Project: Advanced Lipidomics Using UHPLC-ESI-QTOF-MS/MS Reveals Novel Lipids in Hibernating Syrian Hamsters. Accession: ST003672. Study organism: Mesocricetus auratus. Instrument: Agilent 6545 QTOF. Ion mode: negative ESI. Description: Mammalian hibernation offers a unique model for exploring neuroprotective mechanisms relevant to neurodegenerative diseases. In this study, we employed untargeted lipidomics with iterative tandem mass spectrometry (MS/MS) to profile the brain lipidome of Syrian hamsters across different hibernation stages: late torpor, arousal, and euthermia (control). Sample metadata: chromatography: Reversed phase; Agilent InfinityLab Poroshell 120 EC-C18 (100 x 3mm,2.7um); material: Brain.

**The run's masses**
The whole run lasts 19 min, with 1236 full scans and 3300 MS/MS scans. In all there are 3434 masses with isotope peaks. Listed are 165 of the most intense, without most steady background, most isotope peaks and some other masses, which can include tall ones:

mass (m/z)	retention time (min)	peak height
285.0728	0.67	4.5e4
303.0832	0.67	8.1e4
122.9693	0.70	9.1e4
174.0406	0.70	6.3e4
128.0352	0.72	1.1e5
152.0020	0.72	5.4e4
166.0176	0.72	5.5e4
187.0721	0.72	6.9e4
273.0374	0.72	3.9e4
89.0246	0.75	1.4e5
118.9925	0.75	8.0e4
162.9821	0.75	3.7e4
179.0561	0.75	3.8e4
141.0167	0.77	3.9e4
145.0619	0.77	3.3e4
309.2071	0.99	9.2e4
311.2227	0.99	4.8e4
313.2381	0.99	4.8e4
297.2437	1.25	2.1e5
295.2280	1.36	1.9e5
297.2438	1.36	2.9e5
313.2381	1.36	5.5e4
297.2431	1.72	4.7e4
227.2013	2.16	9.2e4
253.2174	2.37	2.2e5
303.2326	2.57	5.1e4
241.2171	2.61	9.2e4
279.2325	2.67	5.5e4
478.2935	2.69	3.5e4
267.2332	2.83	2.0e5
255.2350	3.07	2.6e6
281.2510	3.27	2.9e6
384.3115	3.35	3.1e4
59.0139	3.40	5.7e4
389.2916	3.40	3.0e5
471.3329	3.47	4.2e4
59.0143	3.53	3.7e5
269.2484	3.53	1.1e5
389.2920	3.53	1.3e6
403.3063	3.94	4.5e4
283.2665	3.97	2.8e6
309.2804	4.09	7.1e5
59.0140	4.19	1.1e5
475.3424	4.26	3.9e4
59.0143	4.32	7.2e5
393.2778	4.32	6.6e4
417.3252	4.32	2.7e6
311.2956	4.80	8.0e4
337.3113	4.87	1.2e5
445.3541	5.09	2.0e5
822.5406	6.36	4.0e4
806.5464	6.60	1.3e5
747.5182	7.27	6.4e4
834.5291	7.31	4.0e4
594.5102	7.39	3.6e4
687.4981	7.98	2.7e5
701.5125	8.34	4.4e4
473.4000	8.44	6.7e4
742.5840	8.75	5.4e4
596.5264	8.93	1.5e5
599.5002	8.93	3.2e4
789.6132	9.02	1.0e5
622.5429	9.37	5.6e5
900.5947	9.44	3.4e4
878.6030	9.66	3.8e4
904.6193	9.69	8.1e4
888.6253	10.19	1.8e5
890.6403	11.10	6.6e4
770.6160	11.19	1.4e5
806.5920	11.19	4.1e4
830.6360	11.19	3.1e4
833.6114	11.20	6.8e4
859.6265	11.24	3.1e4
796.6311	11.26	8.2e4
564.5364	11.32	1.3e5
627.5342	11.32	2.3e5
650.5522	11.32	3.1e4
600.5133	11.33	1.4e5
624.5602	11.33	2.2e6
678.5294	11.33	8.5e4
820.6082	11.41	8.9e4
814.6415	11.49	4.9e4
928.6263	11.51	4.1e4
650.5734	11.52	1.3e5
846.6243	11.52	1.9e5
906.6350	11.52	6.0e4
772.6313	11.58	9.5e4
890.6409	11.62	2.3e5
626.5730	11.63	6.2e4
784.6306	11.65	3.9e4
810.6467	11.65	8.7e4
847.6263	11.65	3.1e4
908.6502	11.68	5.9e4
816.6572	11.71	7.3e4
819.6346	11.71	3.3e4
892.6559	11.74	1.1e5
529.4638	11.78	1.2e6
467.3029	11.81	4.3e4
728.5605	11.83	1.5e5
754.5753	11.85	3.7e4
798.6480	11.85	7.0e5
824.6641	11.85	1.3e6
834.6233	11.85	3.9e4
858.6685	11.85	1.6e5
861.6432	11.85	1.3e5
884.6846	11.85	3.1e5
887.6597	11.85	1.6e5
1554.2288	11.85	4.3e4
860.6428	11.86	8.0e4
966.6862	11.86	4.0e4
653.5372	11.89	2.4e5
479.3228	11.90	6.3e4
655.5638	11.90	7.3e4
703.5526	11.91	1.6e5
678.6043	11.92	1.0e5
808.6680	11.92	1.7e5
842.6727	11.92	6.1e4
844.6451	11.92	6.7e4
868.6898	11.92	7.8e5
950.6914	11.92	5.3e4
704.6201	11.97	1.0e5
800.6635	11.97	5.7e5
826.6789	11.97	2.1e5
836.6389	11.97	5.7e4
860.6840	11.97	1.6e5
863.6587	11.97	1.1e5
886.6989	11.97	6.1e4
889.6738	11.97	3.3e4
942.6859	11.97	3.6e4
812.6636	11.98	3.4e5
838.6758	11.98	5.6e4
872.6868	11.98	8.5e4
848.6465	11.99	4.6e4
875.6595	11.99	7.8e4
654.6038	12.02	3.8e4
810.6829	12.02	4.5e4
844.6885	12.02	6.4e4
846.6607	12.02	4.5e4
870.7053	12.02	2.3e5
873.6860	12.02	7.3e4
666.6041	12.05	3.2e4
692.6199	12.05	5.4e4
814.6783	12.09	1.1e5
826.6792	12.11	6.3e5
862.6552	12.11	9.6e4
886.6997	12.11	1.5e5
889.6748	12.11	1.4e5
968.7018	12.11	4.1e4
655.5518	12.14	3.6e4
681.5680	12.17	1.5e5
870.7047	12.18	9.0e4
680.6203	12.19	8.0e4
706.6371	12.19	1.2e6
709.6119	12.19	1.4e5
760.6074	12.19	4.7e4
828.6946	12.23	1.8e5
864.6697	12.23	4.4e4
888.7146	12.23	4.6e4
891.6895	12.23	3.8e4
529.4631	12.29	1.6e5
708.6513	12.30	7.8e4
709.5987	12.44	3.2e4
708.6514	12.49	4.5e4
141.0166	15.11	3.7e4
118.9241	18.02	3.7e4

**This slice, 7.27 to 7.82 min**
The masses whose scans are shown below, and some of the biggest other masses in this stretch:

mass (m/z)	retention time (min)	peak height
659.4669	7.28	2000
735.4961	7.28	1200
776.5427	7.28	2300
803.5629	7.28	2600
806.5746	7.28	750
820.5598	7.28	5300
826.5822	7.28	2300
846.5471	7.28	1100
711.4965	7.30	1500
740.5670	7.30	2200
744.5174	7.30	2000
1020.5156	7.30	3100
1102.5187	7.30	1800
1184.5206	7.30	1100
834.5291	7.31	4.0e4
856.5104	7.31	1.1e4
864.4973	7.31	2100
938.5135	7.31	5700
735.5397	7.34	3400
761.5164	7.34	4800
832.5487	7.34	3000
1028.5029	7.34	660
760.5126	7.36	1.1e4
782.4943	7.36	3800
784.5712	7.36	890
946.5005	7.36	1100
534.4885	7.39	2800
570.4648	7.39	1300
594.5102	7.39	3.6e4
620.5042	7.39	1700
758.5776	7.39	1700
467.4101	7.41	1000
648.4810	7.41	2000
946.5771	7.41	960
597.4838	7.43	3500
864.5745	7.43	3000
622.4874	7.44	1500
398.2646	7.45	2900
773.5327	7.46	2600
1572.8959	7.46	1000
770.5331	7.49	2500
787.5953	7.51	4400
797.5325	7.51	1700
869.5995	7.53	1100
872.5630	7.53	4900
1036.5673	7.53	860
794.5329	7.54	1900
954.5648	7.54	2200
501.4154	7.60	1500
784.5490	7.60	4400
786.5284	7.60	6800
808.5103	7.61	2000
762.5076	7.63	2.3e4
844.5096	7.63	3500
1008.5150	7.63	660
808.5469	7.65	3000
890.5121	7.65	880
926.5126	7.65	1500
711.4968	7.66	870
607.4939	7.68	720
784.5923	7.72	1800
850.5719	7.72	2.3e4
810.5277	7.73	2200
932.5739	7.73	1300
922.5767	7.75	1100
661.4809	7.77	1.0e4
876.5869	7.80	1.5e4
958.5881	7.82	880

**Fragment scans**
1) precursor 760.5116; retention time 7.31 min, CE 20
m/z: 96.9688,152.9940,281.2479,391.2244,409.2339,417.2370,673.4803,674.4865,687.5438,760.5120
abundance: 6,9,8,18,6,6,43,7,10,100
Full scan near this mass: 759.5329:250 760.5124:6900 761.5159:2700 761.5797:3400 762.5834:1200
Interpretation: Likely formula C40H76NO10P ([M-H]-, ion C40H75NO10P-). Class: Glycerophospholipids.
Fragment ions: m/z 96.9688 H2O4P-; m/z 281.2479 C18H33O2-; m/z 391.2244 C19H36O6P-; m/z 409.2339 C19H38O7P-; m/z 673.4803 C37H70O8P- (loss of C3H5NO2); m/z 760.5120 C40H75NO10P- (precursor)

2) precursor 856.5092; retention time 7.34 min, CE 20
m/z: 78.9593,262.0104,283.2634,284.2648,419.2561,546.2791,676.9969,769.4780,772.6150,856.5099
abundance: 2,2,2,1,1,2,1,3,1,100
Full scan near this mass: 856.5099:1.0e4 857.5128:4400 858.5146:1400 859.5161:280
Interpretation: [M+Na-2H]- of PS 40:6, C46H78NO10P. Another ion of the same compound would help confirm this.
Fragment ions: m/z 78.9593 O3P-; m/z 283.2634 C18H35O2-; m/z 546.2791 C24H46NNaO9P-; m/z 856.5099 C46H76NNaO10P- (precursor)

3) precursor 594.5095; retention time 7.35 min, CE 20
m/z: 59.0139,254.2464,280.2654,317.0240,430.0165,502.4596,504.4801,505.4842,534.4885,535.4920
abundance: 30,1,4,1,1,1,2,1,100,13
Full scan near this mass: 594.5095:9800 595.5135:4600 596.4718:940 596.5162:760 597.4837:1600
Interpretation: Ion formula C36H68NO5-; adduct and structure open.
Fragment ions: m/z 59.0139 C2H3O2-; m/z 534.4885 C34H64NO3- (loss of C2H4O2)

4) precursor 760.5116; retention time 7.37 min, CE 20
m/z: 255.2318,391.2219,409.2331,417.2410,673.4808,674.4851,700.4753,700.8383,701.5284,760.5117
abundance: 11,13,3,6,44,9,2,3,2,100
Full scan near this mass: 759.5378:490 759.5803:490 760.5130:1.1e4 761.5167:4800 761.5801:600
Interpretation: Likely formula C40H76NO10P ([M-H]-, ion C40H75NO10P-). Class: Glycerophospholipids.
Fragment ions: m/z 255.2318 C16H31O2-; m/z 673.4808 C37H70O8P- (loss of C3H5NO2); m/z 760.5117 C40H75NO10P- (precursor)

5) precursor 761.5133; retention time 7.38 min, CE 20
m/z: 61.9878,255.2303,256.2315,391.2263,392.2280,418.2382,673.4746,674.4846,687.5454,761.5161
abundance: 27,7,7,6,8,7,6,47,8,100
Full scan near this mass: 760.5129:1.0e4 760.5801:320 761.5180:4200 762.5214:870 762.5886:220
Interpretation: Ion formula C40H75NO10P-; adduct and structure open. The selected precursor is its M+1 isotope peak.

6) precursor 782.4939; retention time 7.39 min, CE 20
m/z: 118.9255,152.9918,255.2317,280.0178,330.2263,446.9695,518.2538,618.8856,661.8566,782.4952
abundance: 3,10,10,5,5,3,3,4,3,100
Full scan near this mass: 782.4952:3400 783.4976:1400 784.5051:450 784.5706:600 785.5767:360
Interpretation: Comes out with scan 1, and together they fit one molecule, C40H76NO10P, as [M-H]- there and [M+Na-2H]- here. That would make the ion C40H74NNaO10P-.

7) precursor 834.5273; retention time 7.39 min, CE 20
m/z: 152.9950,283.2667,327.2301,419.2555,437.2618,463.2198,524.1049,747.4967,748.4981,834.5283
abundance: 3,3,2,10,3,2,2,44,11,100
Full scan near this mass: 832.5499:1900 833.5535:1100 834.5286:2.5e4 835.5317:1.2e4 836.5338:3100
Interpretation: Appears at about the same time as scan 2, and together they fit one molecule, C46H78NO10P, as [M+Na-2H]- there and [M-H]- here. That would make the ion C46H77NO10P-.
Fragment ions: m/z 152.9950 C3H6O5P-; m/z 327.2301 C15H36O5P-; m/z 419.2555 C21H40O6P-; m/z 747.4967 C43H72O8P- (loss of C3H5NO2); m/z 834.5283 C46H77NO10P- (precursor)

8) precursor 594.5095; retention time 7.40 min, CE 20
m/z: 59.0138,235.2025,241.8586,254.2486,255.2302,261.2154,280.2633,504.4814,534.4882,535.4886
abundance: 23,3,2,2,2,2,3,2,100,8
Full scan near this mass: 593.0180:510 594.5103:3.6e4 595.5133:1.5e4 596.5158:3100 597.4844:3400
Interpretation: Ion formula C36H68NO5-; adduct and structure open.
Fragment ions: m/z 59.0138 C2H3O2-; m/z 534.4882 C34H64NO3- (loss of C2H4O2)

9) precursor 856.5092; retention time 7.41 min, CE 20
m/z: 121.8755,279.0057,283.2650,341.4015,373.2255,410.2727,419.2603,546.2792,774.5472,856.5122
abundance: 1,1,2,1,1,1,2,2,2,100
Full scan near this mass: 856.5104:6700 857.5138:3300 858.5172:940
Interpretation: Ion formula C46H76NNaO10P-; adduct and structure open. Another ion of the same compound would help confirm this.

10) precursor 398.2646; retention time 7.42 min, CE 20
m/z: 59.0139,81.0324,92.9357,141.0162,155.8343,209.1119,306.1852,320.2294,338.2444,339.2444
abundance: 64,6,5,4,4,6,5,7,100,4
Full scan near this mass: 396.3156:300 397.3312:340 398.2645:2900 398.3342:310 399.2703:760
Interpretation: Mass differences fit C2H4O2 to 338.2444. Small ions: 59.0139 C2H3O2-. Tentative formulas, best first: C20H36N3O5- 0.40. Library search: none.

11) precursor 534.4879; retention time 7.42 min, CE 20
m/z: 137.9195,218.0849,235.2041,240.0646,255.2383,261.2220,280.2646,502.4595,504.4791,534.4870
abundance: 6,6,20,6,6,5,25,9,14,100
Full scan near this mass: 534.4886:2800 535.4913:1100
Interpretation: Comes out with scan 3, and the two masses fit one molecule, C34H65NO3, as [M+CH3COO]- there and [M-H]- here. That would make the ion C34H64NO3-.

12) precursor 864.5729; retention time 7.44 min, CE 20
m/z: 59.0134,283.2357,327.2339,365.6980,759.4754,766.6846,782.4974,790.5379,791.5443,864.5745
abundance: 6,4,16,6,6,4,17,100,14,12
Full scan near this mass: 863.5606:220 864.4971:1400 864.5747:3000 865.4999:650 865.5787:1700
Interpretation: Tentative composition C48H83NO10P-.
Fragment ions: m/z 59.0134 C2H3O2-; m/z 782.4974 C42H73NO10P- (loss of C6H10); m/z 790.5379 C45H77NO8P- (loss of C3H6O2); m/z 791.5443 C45H78NO8P-•; m/z 864.5745 C48H83NO10P- (precursor)

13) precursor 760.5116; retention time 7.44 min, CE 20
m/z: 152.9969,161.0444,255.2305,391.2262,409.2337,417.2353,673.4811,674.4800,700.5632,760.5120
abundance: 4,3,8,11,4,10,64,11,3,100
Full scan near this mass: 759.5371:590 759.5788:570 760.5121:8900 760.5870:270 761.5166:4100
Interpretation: Likely formula C40H76NO10P ([M-H]-, ion C40H75NO10P-). Class: Glycerophospholipids.
Fragment ions: m/z 161.0444 C6H9O5-; m/z 409.2337 C19H38O7P-; m/z 673.4811 C37H70O8P- (loss of C3H5NO2); m/z 760.5120 C40H75NO10P- (precursor)

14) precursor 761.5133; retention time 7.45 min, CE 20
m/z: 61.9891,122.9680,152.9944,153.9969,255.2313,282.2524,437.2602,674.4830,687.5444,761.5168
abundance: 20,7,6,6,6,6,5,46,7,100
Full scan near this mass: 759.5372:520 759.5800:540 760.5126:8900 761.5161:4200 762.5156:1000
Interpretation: Ion formula C40H75NO10P-; adduct and structure open. The selected precursor is its M+1 isotope peak.

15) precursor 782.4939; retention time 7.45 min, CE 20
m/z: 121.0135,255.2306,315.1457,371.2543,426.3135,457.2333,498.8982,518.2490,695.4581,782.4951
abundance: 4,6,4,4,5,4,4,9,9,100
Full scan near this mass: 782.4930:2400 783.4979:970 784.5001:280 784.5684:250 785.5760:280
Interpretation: Elutes with scan 1, and together they fit one molecule, C40H76NO10P, as [M-H]- there and [M+Na-2H]- here. The ion is then C40H74NNaO10P-.

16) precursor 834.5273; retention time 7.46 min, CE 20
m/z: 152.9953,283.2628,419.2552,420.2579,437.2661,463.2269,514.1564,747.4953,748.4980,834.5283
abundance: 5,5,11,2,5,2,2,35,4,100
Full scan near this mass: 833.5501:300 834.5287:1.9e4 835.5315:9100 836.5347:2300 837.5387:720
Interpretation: Comes out with scan 2, and together they fit one molecule, C46H78NO10P, as [M+Na-2H]- there and [M-H]- here. That would make the ion C46H77NO10P-.
Fragment ions: m/z 152.9953 C3H6O5P-; m/z 283.2628 C18H35O2-; m/z 419.2552 C21H40O6P-; m/z 437.2661 C21H42O7P-; m/z 747.4953 C43H72O8P- (loss of C3H5NO2); m/z 834.5283 C46H77NO10P- (precursor)

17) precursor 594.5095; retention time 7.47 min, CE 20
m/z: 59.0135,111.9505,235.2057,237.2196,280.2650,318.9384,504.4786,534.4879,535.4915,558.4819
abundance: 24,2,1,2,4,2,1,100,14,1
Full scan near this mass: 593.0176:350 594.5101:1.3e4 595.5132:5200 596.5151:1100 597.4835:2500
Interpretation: Elutes with scan 11, and together they fit one molecule, C34H65NO3, as [M-H]- there and [M+CH3COO]- here. So this ion is probably C36H68NO5-.
Fragment ions: m/z 59.0135 C2H3O2-; m/z 534.4879 C34H64NO3- (loss of C2H4O2)

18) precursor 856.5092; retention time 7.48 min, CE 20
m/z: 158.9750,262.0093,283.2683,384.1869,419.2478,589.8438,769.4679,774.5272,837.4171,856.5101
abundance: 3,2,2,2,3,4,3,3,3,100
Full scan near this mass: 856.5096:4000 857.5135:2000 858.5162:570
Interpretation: Ion formula C46H76NNaO10P-; adduct and structure open. Another ion of the same compound would help confirm this.

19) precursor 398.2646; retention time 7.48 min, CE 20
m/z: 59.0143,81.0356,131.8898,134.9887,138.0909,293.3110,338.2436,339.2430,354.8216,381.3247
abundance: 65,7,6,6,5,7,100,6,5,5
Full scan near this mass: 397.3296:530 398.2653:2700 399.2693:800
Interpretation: Tentative composition C20H36N3O5-. This scan alone may not settle the call.
Fragment ions: m/z 59.0143 C2H3O2-; m/z 338.2436 C18H32N3O3- (loss of C2H4O2)

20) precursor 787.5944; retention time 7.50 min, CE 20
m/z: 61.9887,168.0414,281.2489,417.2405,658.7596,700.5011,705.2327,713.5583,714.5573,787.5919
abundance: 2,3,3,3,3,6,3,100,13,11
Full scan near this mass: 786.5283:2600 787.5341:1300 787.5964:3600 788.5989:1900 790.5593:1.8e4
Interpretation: [M+CH3COO]- of SM 36:2;O2, C41H81N2O6P.
Fragment ions: m/z 713.5583 C40H78N2O6P- (loss of C3H6O2); m/z 787.5919 C43H84N2O8P- (precursor)

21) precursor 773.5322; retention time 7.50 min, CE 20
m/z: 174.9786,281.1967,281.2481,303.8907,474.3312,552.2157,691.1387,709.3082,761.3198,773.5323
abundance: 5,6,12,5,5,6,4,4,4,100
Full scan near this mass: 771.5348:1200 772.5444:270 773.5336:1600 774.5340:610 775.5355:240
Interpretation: Tentative composition C42H78O10P-.

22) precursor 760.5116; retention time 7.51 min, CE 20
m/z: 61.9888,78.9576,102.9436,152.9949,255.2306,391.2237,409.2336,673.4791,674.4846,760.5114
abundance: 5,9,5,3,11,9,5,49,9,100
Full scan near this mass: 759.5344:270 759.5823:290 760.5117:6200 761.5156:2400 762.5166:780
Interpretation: Ion formula C40H75NO10P-; adduct and structure open. Class: Glycerophospholipids.
Fragment ions: m/z 152.9949 C3H6O5P-; m/z 391.2237 C19H36O6P-; m/z 409.2336 C19H38O7P-; m/z 673.4791 C37H70O8P- (loss of C3H5NO2); m/z 760.5114 C40H75NO10P- (precursor)

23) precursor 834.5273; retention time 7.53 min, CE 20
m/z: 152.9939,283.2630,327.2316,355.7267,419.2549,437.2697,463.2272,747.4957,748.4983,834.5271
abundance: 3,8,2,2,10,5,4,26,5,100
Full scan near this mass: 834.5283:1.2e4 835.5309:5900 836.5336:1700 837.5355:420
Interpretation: Comes out with scan 2, and together they fit one molecule, C46H78NO10P, as [M+Na-2H]- there and [M-H]- here. Level 3: PS 18:0_22:6 | C46H78NO10P | [M-H]-.
Fragment ions: m/z 283.2630 C18H35O2-; m/z 327.2316 C22H31O2-; m/z 419.2549 C21H40O6P-; m/z 437.2697 C28H37O4-; m/z 747.4957 C43H72O8P- (loss of C3H5NO2); m/z 834.5271 C46H77NO10P- (precursor)

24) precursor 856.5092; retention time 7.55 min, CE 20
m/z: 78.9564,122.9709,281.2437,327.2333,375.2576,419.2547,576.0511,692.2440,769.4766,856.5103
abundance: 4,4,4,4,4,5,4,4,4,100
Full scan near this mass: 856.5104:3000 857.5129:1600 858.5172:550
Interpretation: Ion formula C46H76NNaO10P-; adduct and structure open. Another ion of the same compound would help confirm this.

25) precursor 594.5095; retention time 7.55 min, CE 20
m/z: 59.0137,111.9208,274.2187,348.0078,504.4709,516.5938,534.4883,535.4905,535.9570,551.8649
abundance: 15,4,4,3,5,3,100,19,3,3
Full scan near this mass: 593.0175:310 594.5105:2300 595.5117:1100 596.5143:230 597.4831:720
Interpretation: Comes out with scan 11, and together they fit one molecule, C34H65NO3, as [M-H]- there and [M+CH3COO]- here. A weak lead: Cer 34:2;O2, C34H65NO3, [M+CH3COO]-. This scan alone may not settle the call.
Fragment ions: m/z 59.0137 C2H3O2-; m/z 534.4883 C34H64NO3- (loss of C2H4O2)

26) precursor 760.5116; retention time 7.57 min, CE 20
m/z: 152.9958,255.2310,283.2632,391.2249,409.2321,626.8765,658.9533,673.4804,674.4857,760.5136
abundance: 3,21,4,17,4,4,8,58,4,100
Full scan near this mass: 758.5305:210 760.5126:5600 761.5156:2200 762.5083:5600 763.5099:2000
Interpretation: Likely formula C40H76NO10P ([M-H]-, ion C40H75NO10P-). Class: Glycerophospholipids.
Fragment ions: m/z 152.9958 C3H6O5P-; m/z 283.2632 C18H35O2-; m/z 391.2249 C19H36O6P-; m/z 673.4804 C37H70O8P- (loss of C3H5NO2); m/z 760.5136 C40H75NO10P- (precursor)

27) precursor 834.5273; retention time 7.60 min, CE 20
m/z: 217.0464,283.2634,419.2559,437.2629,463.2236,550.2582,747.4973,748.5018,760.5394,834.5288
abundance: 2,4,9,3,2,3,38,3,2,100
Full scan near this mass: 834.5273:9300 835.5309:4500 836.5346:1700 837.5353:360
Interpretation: This mass peaks at the same time as that of scan 2, and the two masses fit one molecule, C46H78NO10P, as [M+Na-2H]- there and [M-H]- here. So this ion is probably C46H77NO10P-.
Fragment ions: m/z 283.2634 C18H35O2-; m/z 419.2559 C21H40O6P-; m/z 463.2236 C25H36O6P-; m/z 550.2582 C28H41NO8P-; m/z 747.4973 C43H72O8P- (loss of C3H5NO2); m/z 834.5288 C46H77NO10P- (precursor)

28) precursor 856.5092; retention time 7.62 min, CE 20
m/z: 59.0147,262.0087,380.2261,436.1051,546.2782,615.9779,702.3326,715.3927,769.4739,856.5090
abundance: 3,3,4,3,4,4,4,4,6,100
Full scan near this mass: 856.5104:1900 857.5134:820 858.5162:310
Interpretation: Ion formula C46H76NNaO10P-; adduct and structure open. Another ion of the same compound would help confirm this.

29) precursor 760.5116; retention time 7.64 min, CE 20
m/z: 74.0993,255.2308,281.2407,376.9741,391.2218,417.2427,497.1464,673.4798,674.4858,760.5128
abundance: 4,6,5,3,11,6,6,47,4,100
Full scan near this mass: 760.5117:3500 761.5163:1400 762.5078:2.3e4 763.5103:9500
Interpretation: Likely formula C40H76NO10P ([M-H]-, ion C40H75NO10P-). Class: Glycerophospholipids.
Fragment ions: m/z 417.2427 C28H33O3-; m/z 673.4798 C37H70O8P- (loss of C3H5NO2); m/z 760.5128 C40H75NO10P- (precursor)

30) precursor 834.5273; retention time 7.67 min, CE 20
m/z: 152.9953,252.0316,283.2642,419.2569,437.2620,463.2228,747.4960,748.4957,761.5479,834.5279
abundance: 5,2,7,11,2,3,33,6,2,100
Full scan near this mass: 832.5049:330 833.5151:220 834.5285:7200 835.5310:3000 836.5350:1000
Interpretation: This mass peaks at the same time as that of scan 2, and together they fit one molecule, C46H78NO10P, as [M+Na-2H]- there and [M-H]- here. [M-H]- of PS 40:6, C46H78NO10P (rule-based lipid annotation). Only the total of carbons and double bonds is known.
Fragment ions: m/z 152.9953 C3H6O5P-; m/z 283.2642 C18H35O2-; m/z 463.2228 C25H36O6P-; m/z 747.4960 C43H72O8P- (loss of C3H5NO2); m/z 834.5279 C46H77NO10P- (precursor)

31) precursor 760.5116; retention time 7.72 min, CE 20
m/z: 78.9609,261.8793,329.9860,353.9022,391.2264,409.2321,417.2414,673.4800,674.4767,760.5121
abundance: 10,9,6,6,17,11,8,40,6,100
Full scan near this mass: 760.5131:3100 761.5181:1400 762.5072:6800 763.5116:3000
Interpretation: Likely formula C40H76NO10P ([M-H]-, ion C40H75NO10P-). Class: Glycerophospholipids.
Fragment ions: m/z 673.4800 C37H70O8P- (loss of C3H5NO2); m/z 674.4767 C36H69NO8P- (loss of C4H6O2); m/z 760.5121 C40H75NO10P- (precursor)

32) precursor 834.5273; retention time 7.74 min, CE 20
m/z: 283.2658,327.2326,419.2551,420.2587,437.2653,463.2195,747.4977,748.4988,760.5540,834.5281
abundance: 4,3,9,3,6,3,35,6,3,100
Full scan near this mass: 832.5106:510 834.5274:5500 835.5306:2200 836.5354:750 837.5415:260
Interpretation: This mass peaks at the same time as that of scan 2, and together they fit one molecule, C46H78NO10P, as [M+Na-2H]- there and [M-H]- here. So this ion is probably C46H77NO10P-.

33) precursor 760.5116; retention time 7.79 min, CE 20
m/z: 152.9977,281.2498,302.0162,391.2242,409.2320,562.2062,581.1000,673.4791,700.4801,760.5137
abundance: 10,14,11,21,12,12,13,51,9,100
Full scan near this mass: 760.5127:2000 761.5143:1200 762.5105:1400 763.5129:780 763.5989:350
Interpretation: Likely formula C40H76NO10P ([M-H]-, ion C40H75NO10P-).

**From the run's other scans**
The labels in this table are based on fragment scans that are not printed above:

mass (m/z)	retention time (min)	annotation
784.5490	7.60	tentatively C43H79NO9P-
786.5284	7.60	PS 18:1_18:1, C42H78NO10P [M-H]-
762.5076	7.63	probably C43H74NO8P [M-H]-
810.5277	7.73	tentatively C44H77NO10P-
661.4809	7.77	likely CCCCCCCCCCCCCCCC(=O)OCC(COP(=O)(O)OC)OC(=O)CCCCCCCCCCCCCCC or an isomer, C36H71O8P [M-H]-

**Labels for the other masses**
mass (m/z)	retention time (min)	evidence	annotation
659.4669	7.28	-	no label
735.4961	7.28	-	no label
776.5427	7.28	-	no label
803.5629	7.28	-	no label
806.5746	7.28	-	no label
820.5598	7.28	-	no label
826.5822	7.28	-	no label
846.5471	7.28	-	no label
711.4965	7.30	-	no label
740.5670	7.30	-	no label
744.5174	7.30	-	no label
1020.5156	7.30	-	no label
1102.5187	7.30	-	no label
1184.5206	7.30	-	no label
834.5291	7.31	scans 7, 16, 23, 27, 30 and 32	PS 18:0_22:6, C46H78NO10P [M-H]-
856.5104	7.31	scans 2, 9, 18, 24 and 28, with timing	probably [M+Na-2H]- of the molecule that gives 834.5291 (PS 18:0_22:6)
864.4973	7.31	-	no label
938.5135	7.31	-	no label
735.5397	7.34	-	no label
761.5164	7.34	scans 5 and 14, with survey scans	probably an isotope peak of 760.5126
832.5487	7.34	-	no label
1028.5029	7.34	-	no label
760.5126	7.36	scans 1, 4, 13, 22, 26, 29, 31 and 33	probably C40H76NO10P [M-H]-
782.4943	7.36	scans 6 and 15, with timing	probably [M+Na-2H]- of the molecule that gives 760.5126 (C40H76NO10P)
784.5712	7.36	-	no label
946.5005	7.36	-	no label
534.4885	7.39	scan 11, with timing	probably [M-H]- of the molecule that gives 594.5102 (tentatively Cer 34:2;O2)
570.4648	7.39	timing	probably [M+Cl]- of the molecule that gives 594.5102 (tentatively Cer 34:2;O2)
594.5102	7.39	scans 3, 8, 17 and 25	tentatively Cer 34:2;O2, C34H65NO3 [M+CH3COO]-
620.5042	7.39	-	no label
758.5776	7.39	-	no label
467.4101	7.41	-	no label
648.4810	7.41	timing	probably [M+CF3COO]- of the molecule that gives 594.5102 (tentatively Cer 34:2;O2)
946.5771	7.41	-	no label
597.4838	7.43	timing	probably [M+NO3]- of the molecule that gives 594.5102 (tentatively Cer 34:2;O2)
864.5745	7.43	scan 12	tentatively C48H83NO10P-
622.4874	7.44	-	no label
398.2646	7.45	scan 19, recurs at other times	tentatively C20H36N3O5- (perhaps background, or a peak's tail)
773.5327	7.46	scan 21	tentatively C42H78O10P-
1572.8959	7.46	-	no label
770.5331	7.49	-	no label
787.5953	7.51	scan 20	SM 36:2;O2, C41H81N2O6P [M+CH3COO]-
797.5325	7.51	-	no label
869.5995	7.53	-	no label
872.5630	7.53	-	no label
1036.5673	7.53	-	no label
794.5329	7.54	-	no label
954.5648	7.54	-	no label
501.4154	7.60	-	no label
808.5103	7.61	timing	probably [M+Na-2H]- of the molecule that gives 786.5284 (PS 18:1_18:1)
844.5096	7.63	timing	probably [M-H+CH3COONa]- of the molecule that gives 762.5076 (C43H74NO8P)
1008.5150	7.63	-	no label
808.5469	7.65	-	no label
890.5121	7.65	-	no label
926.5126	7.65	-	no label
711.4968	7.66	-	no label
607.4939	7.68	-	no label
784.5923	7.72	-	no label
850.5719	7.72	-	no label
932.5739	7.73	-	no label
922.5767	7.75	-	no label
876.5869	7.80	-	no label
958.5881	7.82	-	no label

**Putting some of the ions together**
- At 7.31 min, 2 masses probably come from one molecule, PS 18:0_22:6 (C46H78NO10P): 834.5291 [M-H]- and 856.5104 [M+Na-2H]-.
- At 7.36 min, 2 masses probably come from one molecule, C40H76NO10P: 760.5126 [M-H]- and 782.4943 [M+Na-2H]-.
- At 7.39 min, 5 masses probably come from one molecule, tentatively Cer 34:2;O2 (C34H65NO3): 594.5102 [M+CH3COO]-, 534.4885 [M-H]-, 570.4648 [M+Cl]-, 597.4838 [M+NO3]- and 648.4810 [M+CF3COO]-.
- At 7.60 min, 2 masses probably come from one molecule, PS 18:1_18:1 (C42H78NO10P): 786.5284 [M-H]- and 808.5103 [M+Na-2H]-.
- At 7.63 min, 2 masses probably come from one molecule, C43H74NO8P: 762.5076 [M-H]- and 844.5096 [M-H+CH3COONa]-.